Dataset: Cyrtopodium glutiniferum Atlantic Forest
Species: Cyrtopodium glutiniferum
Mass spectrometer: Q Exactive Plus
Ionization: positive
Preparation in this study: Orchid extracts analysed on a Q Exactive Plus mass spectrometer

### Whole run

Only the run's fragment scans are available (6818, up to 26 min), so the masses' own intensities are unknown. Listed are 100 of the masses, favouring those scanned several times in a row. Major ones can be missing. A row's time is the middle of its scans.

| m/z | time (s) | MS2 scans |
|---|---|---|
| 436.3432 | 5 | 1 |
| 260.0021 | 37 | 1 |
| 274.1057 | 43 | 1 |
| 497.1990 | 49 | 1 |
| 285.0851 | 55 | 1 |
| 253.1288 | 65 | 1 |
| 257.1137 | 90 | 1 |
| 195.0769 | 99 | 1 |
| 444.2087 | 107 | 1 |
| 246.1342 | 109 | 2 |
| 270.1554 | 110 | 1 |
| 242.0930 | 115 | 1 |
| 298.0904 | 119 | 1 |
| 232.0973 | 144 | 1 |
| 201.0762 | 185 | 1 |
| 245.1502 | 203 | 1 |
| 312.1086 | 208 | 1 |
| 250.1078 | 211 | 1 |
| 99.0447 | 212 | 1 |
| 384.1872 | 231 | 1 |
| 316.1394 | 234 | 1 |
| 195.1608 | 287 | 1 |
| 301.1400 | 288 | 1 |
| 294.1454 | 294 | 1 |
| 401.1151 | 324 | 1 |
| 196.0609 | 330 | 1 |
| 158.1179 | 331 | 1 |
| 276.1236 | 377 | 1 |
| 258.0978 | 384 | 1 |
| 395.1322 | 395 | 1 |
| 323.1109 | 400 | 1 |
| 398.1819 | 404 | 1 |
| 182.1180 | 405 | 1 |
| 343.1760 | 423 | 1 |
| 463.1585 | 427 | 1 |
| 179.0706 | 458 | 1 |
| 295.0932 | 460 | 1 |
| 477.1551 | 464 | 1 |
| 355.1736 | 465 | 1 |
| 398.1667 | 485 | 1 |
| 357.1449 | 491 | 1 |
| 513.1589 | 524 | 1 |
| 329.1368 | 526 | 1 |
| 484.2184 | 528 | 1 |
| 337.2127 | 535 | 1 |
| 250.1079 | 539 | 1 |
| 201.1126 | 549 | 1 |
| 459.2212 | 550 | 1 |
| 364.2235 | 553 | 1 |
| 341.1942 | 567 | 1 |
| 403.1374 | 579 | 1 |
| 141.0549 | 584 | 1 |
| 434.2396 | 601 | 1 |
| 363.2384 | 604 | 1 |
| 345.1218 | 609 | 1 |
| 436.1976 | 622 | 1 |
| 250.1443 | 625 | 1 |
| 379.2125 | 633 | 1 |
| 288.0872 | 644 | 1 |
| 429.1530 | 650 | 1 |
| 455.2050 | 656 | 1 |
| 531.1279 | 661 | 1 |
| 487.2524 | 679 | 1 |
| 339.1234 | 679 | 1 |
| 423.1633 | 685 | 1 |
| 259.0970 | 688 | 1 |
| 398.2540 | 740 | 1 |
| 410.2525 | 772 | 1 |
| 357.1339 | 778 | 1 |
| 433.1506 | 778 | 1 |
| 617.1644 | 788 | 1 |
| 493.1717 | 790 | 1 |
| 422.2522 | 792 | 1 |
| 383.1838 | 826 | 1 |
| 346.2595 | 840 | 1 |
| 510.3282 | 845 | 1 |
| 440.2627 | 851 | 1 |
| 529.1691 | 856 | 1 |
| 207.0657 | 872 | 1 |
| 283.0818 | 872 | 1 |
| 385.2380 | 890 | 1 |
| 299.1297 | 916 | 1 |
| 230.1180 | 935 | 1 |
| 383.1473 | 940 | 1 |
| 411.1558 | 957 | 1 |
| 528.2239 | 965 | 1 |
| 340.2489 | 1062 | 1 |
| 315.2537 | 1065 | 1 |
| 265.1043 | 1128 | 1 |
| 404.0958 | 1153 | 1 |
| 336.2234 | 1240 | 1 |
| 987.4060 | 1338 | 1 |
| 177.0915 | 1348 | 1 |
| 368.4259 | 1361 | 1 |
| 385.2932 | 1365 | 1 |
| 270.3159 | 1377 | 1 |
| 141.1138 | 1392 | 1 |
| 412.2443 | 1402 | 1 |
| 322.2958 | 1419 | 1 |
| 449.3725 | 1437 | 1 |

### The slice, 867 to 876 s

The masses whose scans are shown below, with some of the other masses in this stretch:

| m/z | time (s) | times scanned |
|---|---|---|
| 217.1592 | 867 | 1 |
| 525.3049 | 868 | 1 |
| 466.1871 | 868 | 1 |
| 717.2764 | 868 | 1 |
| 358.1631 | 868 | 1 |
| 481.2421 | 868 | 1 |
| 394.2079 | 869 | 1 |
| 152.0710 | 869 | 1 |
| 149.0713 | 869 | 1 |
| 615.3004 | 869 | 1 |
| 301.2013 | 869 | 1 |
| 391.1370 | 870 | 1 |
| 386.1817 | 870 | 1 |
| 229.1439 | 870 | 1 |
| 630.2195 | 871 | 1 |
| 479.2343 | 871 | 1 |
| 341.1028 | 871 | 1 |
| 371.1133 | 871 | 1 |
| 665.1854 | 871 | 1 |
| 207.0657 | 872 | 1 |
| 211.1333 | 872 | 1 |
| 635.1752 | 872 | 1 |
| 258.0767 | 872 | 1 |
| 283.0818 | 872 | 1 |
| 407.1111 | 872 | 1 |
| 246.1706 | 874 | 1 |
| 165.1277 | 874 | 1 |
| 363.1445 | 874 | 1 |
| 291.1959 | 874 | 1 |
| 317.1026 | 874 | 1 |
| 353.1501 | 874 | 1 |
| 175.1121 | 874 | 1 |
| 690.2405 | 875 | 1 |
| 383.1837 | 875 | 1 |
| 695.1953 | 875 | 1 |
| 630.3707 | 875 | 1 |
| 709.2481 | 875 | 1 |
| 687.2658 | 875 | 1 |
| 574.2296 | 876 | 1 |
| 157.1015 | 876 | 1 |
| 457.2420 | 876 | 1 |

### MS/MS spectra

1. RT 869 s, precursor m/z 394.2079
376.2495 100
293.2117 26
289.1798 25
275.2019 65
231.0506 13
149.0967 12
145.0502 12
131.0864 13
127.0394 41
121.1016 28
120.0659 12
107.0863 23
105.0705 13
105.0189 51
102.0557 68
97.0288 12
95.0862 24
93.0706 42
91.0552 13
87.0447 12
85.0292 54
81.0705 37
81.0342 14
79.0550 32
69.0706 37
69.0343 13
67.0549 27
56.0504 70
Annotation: The ion is C17H32NO9+. A better scan would help confirm this.
Peaks:
  149.0967 = C10H13O+
  145.0502 = C6H9O4+
  131.0864 = C10H11+
  127.0394 = C6H7O3+
  121.1016 = C9H13+
  107.0863 = C8H11+
  105.0705 = C8H9+
  105.0189 = C3H5O4+
  97.0288 = C5H5O2+
  95.0862 = C7H11+
  93.0706 = C7H9+
  91.0552 = C7H7+
  87.0447 = C4H7O2+
  85.0292 = C4H5O2+
  81.0705 = C6H9+
  81.0342 = C5H5O+
  79.0550 = C6H7+
  69.0706 = C5H9+
  69.0343 = C4H5O+
  67.0549 = C5H7+

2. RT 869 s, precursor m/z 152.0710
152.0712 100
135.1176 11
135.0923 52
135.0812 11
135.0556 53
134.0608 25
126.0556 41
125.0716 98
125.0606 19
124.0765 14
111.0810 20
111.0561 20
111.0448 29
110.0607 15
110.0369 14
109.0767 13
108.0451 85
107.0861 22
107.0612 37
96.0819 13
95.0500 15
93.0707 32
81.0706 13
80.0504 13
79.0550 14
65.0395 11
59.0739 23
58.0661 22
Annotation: The ion is C8H10NO2+. Possibly formed in the source.

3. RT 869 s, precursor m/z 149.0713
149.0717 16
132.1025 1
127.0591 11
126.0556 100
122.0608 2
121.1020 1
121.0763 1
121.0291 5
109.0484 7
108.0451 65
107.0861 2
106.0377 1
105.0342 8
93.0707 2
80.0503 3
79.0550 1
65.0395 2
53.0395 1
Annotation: Best ion formula, uncertain: C8H9N2O+. Some main peaks are unassigned, so the spectrum may be mixed.

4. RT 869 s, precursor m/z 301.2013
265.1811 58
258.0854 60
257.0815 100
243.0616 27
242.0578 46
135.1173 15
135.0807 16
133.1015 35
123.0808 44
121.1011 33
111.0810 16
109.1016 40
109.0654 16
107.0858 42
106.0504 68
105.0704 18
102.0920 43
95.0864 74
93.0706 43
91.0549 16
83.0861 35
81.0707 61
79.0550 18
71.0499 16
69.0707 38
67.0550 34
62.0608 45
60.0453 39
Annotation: Best ion formula, uncertain: C16H29O5+. This ion alone may not settle the call.
Peaks:
  265.1811 = C16H25O3+ loss of 2 H2O
  135.1173 = C10H15+
  135.0807 = C9H11O+
  133.1015 = C10H13+
  123.0808 = C8H11O+
  121.1011 = C9H13+
  111.0810 = C7H11O+
  109.1016 = C8H13+
  109.0654 = C7H9O+
  107.0858 = C8H11+
  105.0704 = C8H9+
  95.0864 = C7H11+
  93.0706 = C7H9+
  91.0549 = C7H7+
  83.0861 = C6H11+
  81.0707 = C6H9+
  79.0550 = C6H7+
  71.0499 = C4H7O+
  69.0707 = C5H9+
  67.0550 = C5H7+

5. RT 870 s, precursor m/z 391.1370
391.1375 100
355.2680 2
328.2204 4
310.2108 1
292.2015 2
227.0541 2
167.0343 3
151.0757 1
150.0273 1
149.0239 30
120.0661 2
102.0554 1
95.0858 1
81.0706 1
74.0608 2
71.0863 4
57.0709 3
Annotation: Ion C18H24NaO8+, likely [M+Na]+ of C18H24O8; structure open. This ion alone may not settle the call.
Peaks:
  391.1375 = precursor
  227.0541 = C8H12NaO6+
  167.0343 = C8H7O4+
  149.0239 = C8H5O3+
  71.0863 = C5H11+
  57.0709 = C4H9+

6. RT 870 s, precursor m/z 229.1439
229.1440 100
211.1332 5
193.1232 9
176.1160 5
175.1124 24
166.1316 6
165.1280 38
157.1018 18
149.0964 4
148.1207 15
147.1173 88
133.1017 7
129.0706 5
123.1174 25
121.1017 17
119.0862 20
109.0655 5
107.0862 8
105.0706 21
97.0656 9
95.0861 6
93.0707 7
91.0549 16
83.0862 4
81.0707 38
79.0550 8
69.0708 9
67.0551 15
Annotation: [M+H]+ of FA 12:2;O2, C12H20O4; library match, given at the level the spectrum supports.
Peaks:
  229.1440 = precursor
  193.1232 = C12H17O2+ loss of 2 H2O
  175.1124 = C12H15O+ loss of 3 H2O
  165.1280 = C11H17O+ loss of CH2O2 + H2O
  157.1018 = C12H13+
  147.1173 = C11H15+
  133.1017 = C10H13+
  129.0706 = C10H9+
  123.1174 = C9H15+
  121.1017 = C9H13+
  119.0862 = C9H11+
  109.0655 = C7H9O+
  107.0862 = C8H11+
  105.0706 = C8H9+
  97.0656 = C6H9O+
  95.0861 = C7H11+
  93.0707 = C7H9+
  91.0549 = C7H7+
  83.0862 = C6H11+
  81.0707 = C6H9+
  79.0550 = C6H7+
  69.0708 = C5H9+
  67.0551 = C5H7+

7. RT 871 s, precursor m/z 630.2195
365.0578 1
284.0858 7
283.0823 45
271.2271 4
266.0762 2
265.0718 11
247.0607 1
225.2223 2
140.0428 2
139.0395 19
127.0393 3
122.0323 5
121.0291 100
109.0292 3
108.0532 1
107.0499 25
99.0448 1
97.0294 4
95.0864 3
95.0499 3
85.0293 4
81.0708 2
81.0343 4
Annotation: Ion C31H36NO13+, likely [M+NH4]+ of C31H32O13; structure open.
Peaks:
  283.0823 = C13H15O7+
  265.0718 = C13H13O6+
  139.0395 = C7H7O3+
  121.0291 = C7H5O2+
  107.0499 = C7H7O+
  85.0293 = C4H5O2+
  81.0343 = C5H5O+

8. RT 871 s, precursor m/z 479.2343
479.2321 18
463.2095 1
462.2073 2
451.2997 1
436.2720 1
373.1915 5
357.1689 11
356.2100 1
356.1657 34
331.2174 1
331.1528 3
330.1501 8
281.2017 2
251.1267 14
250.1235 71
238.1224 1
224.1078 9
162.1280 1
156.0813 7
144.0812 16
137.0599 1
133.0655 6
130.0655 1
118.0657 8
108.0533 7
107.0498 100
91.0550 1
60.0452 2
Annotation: Ion C31H31N2O3+, likely [M+H]+ of C31H30N2O3; structure open. Likely class: Indoles and derivatives.
Peaks:
  479.2321 = precursor
  356.1657 = C24H22NO2+
  330.1501 = C22H20NO2+
  250.1235 = C17H16NO+
  224.1078 = C15H14NO+
  156.0813 = C11H10N+
  144.0812 = C10H10N+
  133.0655 = C9H9O+
  118.0657 = C8H8N+
  107.0498 = C7H7O+

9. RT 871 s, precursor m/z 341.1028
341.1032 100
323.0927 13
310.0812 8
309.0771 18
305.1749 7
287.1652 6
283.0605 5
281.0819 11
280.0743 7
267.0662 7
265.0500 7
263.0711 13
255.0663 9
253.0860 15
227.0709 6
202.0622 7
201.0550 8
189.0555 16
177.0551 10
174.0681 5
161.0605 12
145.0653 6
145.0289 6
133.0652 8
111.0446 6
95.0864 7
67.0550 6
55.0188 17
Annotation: The ion is C19H17O6+.
Peaks:
  341.1032 = precursor
  323.0927 = C19H15O5+ loss of H2O
  309.0771 = C18H13O5+ loss of CH4O
  281.0819 = C17H13O4+ loss of C2H4O2
  280.0743 = C17H12O4+•
  267.0662 = C16H11O4+ loss of C3H6O2
  263.0711 = C17H11O3+ loss of C2H6O3
  255.0663 = C15H11O4+ loss of C4H6O2
  227.0709 = C14H11O3+
  201.0550 = C12H9O3+
  189.0555 = C11H9O3+
  177.0551 = C10H9O3+
  174.0681 = C11H10O2+•
  161.0605 = C10H9O2+
  145.0653 = C10H9O+
  145.0289 = C9H5O2+
  133.0652 = C9H9O+
  111.0446 = C6H7O2+
  95.0864 = C7H11+
  67.0550 = C5H7+
  55.0188 = C3H3O+

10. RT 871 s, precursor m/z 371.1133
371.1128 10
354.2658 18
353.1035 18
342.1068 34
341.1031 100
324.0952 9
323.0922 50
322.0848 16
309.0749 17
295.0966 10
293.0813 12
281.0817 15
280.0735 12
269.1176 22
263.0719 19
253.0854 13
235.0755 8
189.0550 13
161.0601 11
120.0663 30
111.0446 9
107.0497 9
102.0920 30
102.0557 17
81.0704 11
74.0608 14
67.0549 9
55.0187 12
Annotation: Ion C20H19O7+, likely [M+H]+ of C20H18O7; structure open.
Peaks:
  371.1128 = precursor
  353.1035 = C20H17O6+ loss of H2O
  341.1031 = C19H17O6+ loss of CH2O
  323.0922 = C19H15O5+ loss of CH4O2
  322.0848 = C19H14O5+•
  281.0817 = C17H13O4+ loss of C3H6O3
  263.0719 = C17H11O3+
  189.0550 = C11H9O3+
  161.0601 = C10H9O2+
  111.0446 = C6H7O2+
  107.0497 = C7H7O+
  81.0704 = C6H9+
  67.0549 = C5H7+
  55.0187 = C3H3O+

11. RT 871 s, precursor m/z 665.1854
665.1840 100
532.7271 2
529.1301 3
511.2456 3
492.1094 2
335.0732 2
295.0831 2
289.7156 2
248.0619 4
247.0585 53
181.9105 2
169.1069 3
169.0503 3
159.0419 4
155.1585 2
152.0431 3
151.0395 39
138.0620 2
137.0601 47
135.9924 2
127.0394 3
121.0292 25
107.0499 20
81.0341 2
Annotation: Ion C32H34NaO14+, likely [M+Na]+ of C32H34O14; structure open.
Peaks:
  665.1840 = precursor
  295.0831 = C14H15O7+
  247.0585 = C11H12NaO5+
  169.0503 = C8H9O4+
  159.0419 = C8H8NaO2+
  151.0395 = C8H7O3+
  137.0601 = C8H9O2+
  127.0394 = C6H7O3+
  121.0292 = C7H5O2+
  107.0499 = C7H7O+
  81.0341 = C5H5O+

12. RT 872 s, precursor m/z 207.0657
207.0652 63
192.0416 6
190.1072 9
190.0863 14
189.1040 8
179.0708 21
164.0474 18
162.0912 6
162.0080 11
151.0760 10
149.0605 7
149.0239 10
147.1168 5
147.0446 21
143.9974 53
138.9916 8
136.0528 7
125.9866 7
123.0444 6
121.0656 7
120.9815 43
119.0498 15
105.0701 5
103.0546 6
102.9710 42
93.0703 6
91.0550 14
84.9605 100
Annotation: The ion is C11H11O4+. Some main peaks are unassigned, so the spectrum may be mixed.

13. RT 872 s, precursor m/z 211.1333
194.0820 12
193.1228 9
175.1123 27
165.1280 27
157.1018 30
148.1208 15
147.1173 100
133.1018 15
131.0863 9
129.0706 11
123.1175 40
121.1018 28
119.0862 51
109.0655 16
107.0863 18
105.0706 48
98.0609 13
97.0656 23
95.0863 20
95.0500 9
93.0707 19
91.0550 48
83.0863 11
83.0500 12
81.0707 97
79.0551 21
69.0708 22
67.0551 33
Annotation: A weak lead: FA 12:2;O2, C12H20O4, [M+H-H2O]+.
Peaks:
  193.1228 = C12H17O2+ loss of H2O
  175.1123 = C12H15O+ loss of 2 H2O
  165.1280 = C11H17O+ loss of CH2O2
  157.1018 = C12H13+ loss of 3 H2O
  147.1173 = C11H15+ loss of CH2O2 + H2O
  133.1018 = C10H13+ loss of C2H6O3
  131.0863 = C10H11+
  129.0706 = C10H9+
  123.1175 = C9H15+ loss of C3H4O3
  121.1018 = C9H13+ loss of C3H6O3
  119.0862 = C9H11+ loss of C3H8O3
  109.0655 = C7H9O+
  107.0863 = C8H11+
  105.0706 = C8H9+
  97.0656 = C6H9O+
  95.0863 = C7H11+
  95.0500 = C6H7O+
  93.0707 = C7H9+
  91.0550 = C7H7+
  83.0863 = C6H11+
  83.0500 = C5H7O+
  81.0707 = C6H9+
  79.0551 = C6H7+
  69.0708 = C5H9+
  67.0551 = C5H7+

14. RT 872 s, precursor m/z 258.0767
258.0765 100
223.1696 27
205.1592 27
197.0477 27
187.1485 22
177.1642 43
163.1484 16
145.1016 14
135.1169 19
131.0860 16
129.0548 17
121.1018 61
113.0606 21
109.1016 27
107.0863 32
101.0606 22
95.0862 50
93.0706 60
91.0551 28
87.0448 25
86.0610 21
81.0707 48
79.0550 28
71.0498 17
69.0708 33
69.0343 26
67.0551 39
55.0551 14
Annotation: The ion is C14H12NO4+. A better scan would help confirm this.

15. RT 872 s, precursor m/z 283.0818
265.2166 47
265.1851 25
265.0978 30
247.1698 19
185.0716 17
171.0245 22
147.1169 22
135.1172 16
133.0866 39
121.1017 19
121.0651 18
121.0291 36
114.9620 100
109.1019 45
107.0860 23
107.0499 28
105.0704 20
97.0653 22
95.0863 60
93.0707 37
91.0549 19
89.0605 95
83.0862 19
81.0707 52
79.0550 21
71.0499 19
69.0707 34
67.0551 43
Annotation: Mass differences fit C6H10O5 to 121.0291, C6H8O6 to 107.0499. Fragments with one fitting formula: 121.1017 C9H13+, 121.0651 C8H9O+, 109.1019 C8H13+, 107.0860 C8H11+, 107.0499 C7H7O+, 105.0704 C8H9+, 97.0653 C6H9O+, 95.0863 C7H11+, 93.0707 C7H9+, 91.0549 C7H7+, 89.0605 C4H9O2+, 83.0862 C6H11+, 81.0707 C6H9+, 79.0550 C6H7+, 71.0499 C4H7O+, 69.0707 C5H9+. Possible markers: 91.0549 (benzyl or tropylium), 89.0605 (polyethylene glycol unit).

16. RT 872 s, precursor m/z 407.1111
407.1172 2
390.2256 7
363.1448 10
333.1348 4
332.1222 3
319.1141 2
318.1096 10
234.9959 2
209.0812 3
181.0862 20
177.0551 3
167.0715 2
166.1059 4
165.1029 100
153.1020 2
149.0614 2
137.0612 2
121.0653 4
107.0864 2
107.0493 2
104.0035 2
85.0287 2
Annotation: Appears at about the same time as scan 5, and together they fit one molecule, C18H24O8, as [M+Na]+ there and [M+K]+ here. So this ion is probably C18H24KO8+.

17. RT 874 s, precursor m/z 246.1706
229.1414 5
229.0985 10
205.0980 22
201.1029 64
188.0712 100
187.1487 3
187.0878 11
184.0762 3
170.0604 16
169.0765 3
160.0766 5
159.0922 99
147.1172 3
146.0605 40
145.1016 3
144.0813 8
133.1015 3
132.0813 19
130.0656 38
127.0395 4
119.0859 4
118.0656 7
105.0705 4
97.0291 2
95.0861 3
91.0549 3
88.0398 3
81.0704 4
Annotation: Elutes with scan 6, and the two masses fit one molecule, C12H20O4, as [M+H]+ there and [M+NH4]+ here. The ion is then C12H24NO4+.

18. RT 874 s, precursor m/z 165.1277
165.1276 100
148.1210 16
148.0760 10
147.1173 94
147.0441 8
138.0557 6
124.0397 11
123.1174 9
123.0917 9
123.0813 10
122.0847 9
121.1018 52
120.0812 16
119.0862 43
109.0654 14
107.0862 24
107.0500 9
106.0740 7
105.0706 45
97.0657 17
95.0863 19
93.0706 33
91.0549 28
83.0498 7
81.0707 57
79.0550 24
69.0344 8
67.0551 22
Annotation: Level 4: C11H17O+.
Peaks:
  165.1276 = precursor
  147.1173 = C11H15+ loss of H2O
  123.1174 = C9H15+ loss of C2H2O
  123.0813 = C8H11O+ loss of C3H6
  121.1018 = C9H13+ loss of C2H4O
  119.0862 = C9H11+ loss of C2H6O
  109.0654 = C7H9O+ loss of C4H8
  107.0862 = C8H11+ loss of C3H6O
  107.0500 = C7H7O+ loss of C4H10
  105.0706 = C8H9+ loss of C3H8O
  97.0657 = C6H9O+ loss of C5H8
  95.0863 = C7H11+ loss of C4H6O
  93.0706 = C7H9+ loss of C4H8O
  91.0549 = C7H7+ loss of C4H10O
  83.0498 = C5H7O+ loss of C6H10
  81.0707 = C6H9+ loss of C5H8O
  79.0550 = C6H7+ loss of C5H10O
  69.0344 = C4H5O+ loss of C7H12
  67.0551 = C5H7+ loss of C6H10O

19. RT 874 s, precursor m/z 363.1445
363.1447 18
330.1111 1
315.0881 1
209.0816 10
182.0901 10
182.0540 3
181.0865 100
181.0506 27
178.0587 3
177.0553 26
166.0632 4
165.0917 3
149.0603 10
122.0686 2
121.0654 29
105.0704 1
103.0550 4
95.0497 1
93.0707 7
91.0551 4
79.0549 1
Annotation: Tentatively 1,2-bis(4-hydroxy-3,5-dimethoxyphenyl)propan-1-one, COc1cc(C(=O)C(C)c2cc(OC)c(O)c(OC)c2)cc(OC)c1O (C19H22O7, [M+H]+). Likely class: Stilbenes.
Peaks:
  363.1447 = precursor
  209.0816 = C11H13O4+
  181.0865 = C10H13O3+
  181.0506 = C9H9O4+
  177.0553 = C10H9O3+
  149.0603 = C9H9O2+
  121.0654 = C8H9O+
  93.0707 = C7H9+
  91.0551 = C7H7+
Chance of each structure for C19H22O7 [M+H]+:
  1,2-bis(4-hydroxy-3,5-dimethoxyphenyl)propan-1-one, COc1cc(C(=O)C(C)c2cc(OC)c(O)c(OC)c2)cc(OC)c1O 63%
  other 37%

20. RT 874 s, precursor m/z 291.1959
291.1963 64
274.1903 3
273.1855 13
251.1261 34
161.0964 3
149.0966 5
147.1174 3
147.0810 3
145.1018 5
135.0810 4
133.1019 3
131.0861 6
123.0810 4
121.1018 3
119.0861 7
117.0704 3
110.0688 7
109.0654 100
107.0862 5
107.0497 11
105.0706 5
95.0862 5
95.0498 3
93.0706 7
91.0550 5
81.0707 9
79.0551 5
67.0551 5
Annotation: The ion is C18H27O3+.
Peaks:
  291.1963 = precursor
  273.1855 = C18H25O2+ loss of H2O
  149.0966 = C10H13O+
  145.1018 = C11H13+
  135.0810 = C9H11O+
  131.0861 = C10H11+
  123.0810 = C8H11O+
  119.0861 = C9H11+
  109.0654 = C7H9O+
  107.0862 = C8H11+
  107.0497 = C7H7O+
  105.0706 = C8H9+
  95.0862 = C7H11+
  93.0706 = C7H9+
  91.0550 = C7H7+
  81.0707 = C6H9+
  79.0551 = C6H7+
  67.0551 = C5H7+

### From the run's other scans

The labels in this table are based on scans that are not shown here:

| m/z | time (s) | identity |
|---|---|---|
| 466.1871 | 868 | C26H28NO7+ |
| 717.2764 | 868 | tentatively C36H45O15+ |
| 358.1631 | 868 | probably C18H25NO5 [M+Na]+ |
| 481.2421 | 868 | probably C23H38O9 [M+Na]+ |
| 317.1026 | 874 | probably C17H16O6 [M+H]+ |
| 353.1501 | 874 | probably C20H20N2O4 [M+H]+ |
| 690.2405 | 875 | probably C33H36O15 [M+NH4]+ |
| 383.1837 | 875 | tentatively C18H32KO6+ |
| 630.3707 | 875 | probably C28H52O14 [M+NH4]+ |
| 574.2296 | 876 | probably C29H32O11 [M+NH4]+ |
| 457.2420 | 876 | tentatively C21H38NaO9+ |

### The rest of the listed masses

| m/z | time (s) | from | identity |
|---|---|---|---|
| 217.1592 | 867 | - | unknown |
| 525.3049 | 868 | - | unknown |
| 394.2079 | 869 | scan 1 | probably C17H32NO9+ |
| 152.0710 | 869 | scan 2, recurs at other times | probably C8H10NO2+ (perhaps background, or a peak's tail) |
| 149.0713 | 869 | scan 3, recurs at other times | tentatively C8H9N2O+ (the spectrum may be mixed) (perhaps background, or a peak's tail) |
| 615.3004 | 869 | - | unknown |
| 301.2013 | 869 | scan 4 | tentatively C16H29O5+ |
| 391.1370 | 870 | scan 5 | probably C18H24O8 [M+Na]+ |
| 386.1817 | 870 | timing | probably [M+NH4]+ of the molecule that gives 391.1370 (C18H24O8) |
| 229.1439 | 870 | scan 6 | putatively FA 12:2;O2, C12H20O4 [M+H]+ |
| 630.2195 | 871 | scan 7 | probably C31H32O13 [M+NH4]+ |
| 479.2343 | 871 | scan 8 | probably C31H30N2O3 [M+H]+ |
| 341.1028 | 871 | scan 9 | C19H17O6+ |
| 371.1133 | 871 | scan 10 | probably C20H18O7 [M+H]+ |
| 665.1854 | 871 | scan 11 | probably C32H34O14 [M+Na]+ |
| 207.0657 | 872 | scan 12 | probably C11H11O4+ (the spectrum may be mixed) |
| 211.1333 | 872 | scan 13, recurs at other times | tentatively FA 12:2;O2, C12H20O4 [M+H-H2O]+ (perhaps background, or a peak's tail) |
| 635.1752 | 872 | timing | probably [M+Na]+ of the molecule that gives 630.2195 (C31H32O13) |
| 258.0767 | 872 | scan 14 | probably C14H12NO4+ |
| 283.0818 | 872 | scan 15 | unknown |
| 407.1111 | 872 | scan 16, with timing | probably [M+K]+ of the molecule that gives 391.1370 (C18H24O8) |
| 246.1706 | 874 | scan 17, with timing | probably [M+NH4]+ of the molecule that gives 229.1439 (putatively FA 12:2;O2) |
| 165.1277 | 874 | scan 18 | C11H17O+ |
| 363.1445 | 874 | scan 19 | tentatively 1,2-bis(4-hydroxy-3,5-dimethoxyphenyl)propan-1-one, C19H22O7 [M+H]+ |
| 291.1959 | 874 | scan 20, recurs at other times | C18H27O3+ (perhaps background, or a peak's tail) |
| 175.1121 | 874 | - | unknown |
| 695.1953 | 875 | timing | probably [M+Na]+ of the molecule that gives 690.2405 (C33H36O15) |
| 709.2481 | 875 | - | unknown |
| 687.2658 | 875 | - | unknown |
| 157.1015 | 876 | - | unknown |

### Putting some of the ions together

- At 870 s, 3 masses probably come from one molecule, C18H24O8: 391.1370 [M+Na]+, 386.1817 [M+NH4]+ and 407.1111 [M+K]+.
- At 870 s, 2 masses probably come from one molecule, putatively FA 12:2;O2 (C12H20O4): 229.1439 [M+H]+ and 246.1706 [M+NH4]+.
- At 871 s, 2 masses probably come from one molecule, C31H32O13: 630.2195 [M+NH4]+ and 635.1752 [M+Na]+.
- At 875 s, 2 masses probably come from one molecule, C33H36O15: 690.2405 [M+NH4]+ and 695.1953 [M+Na]+.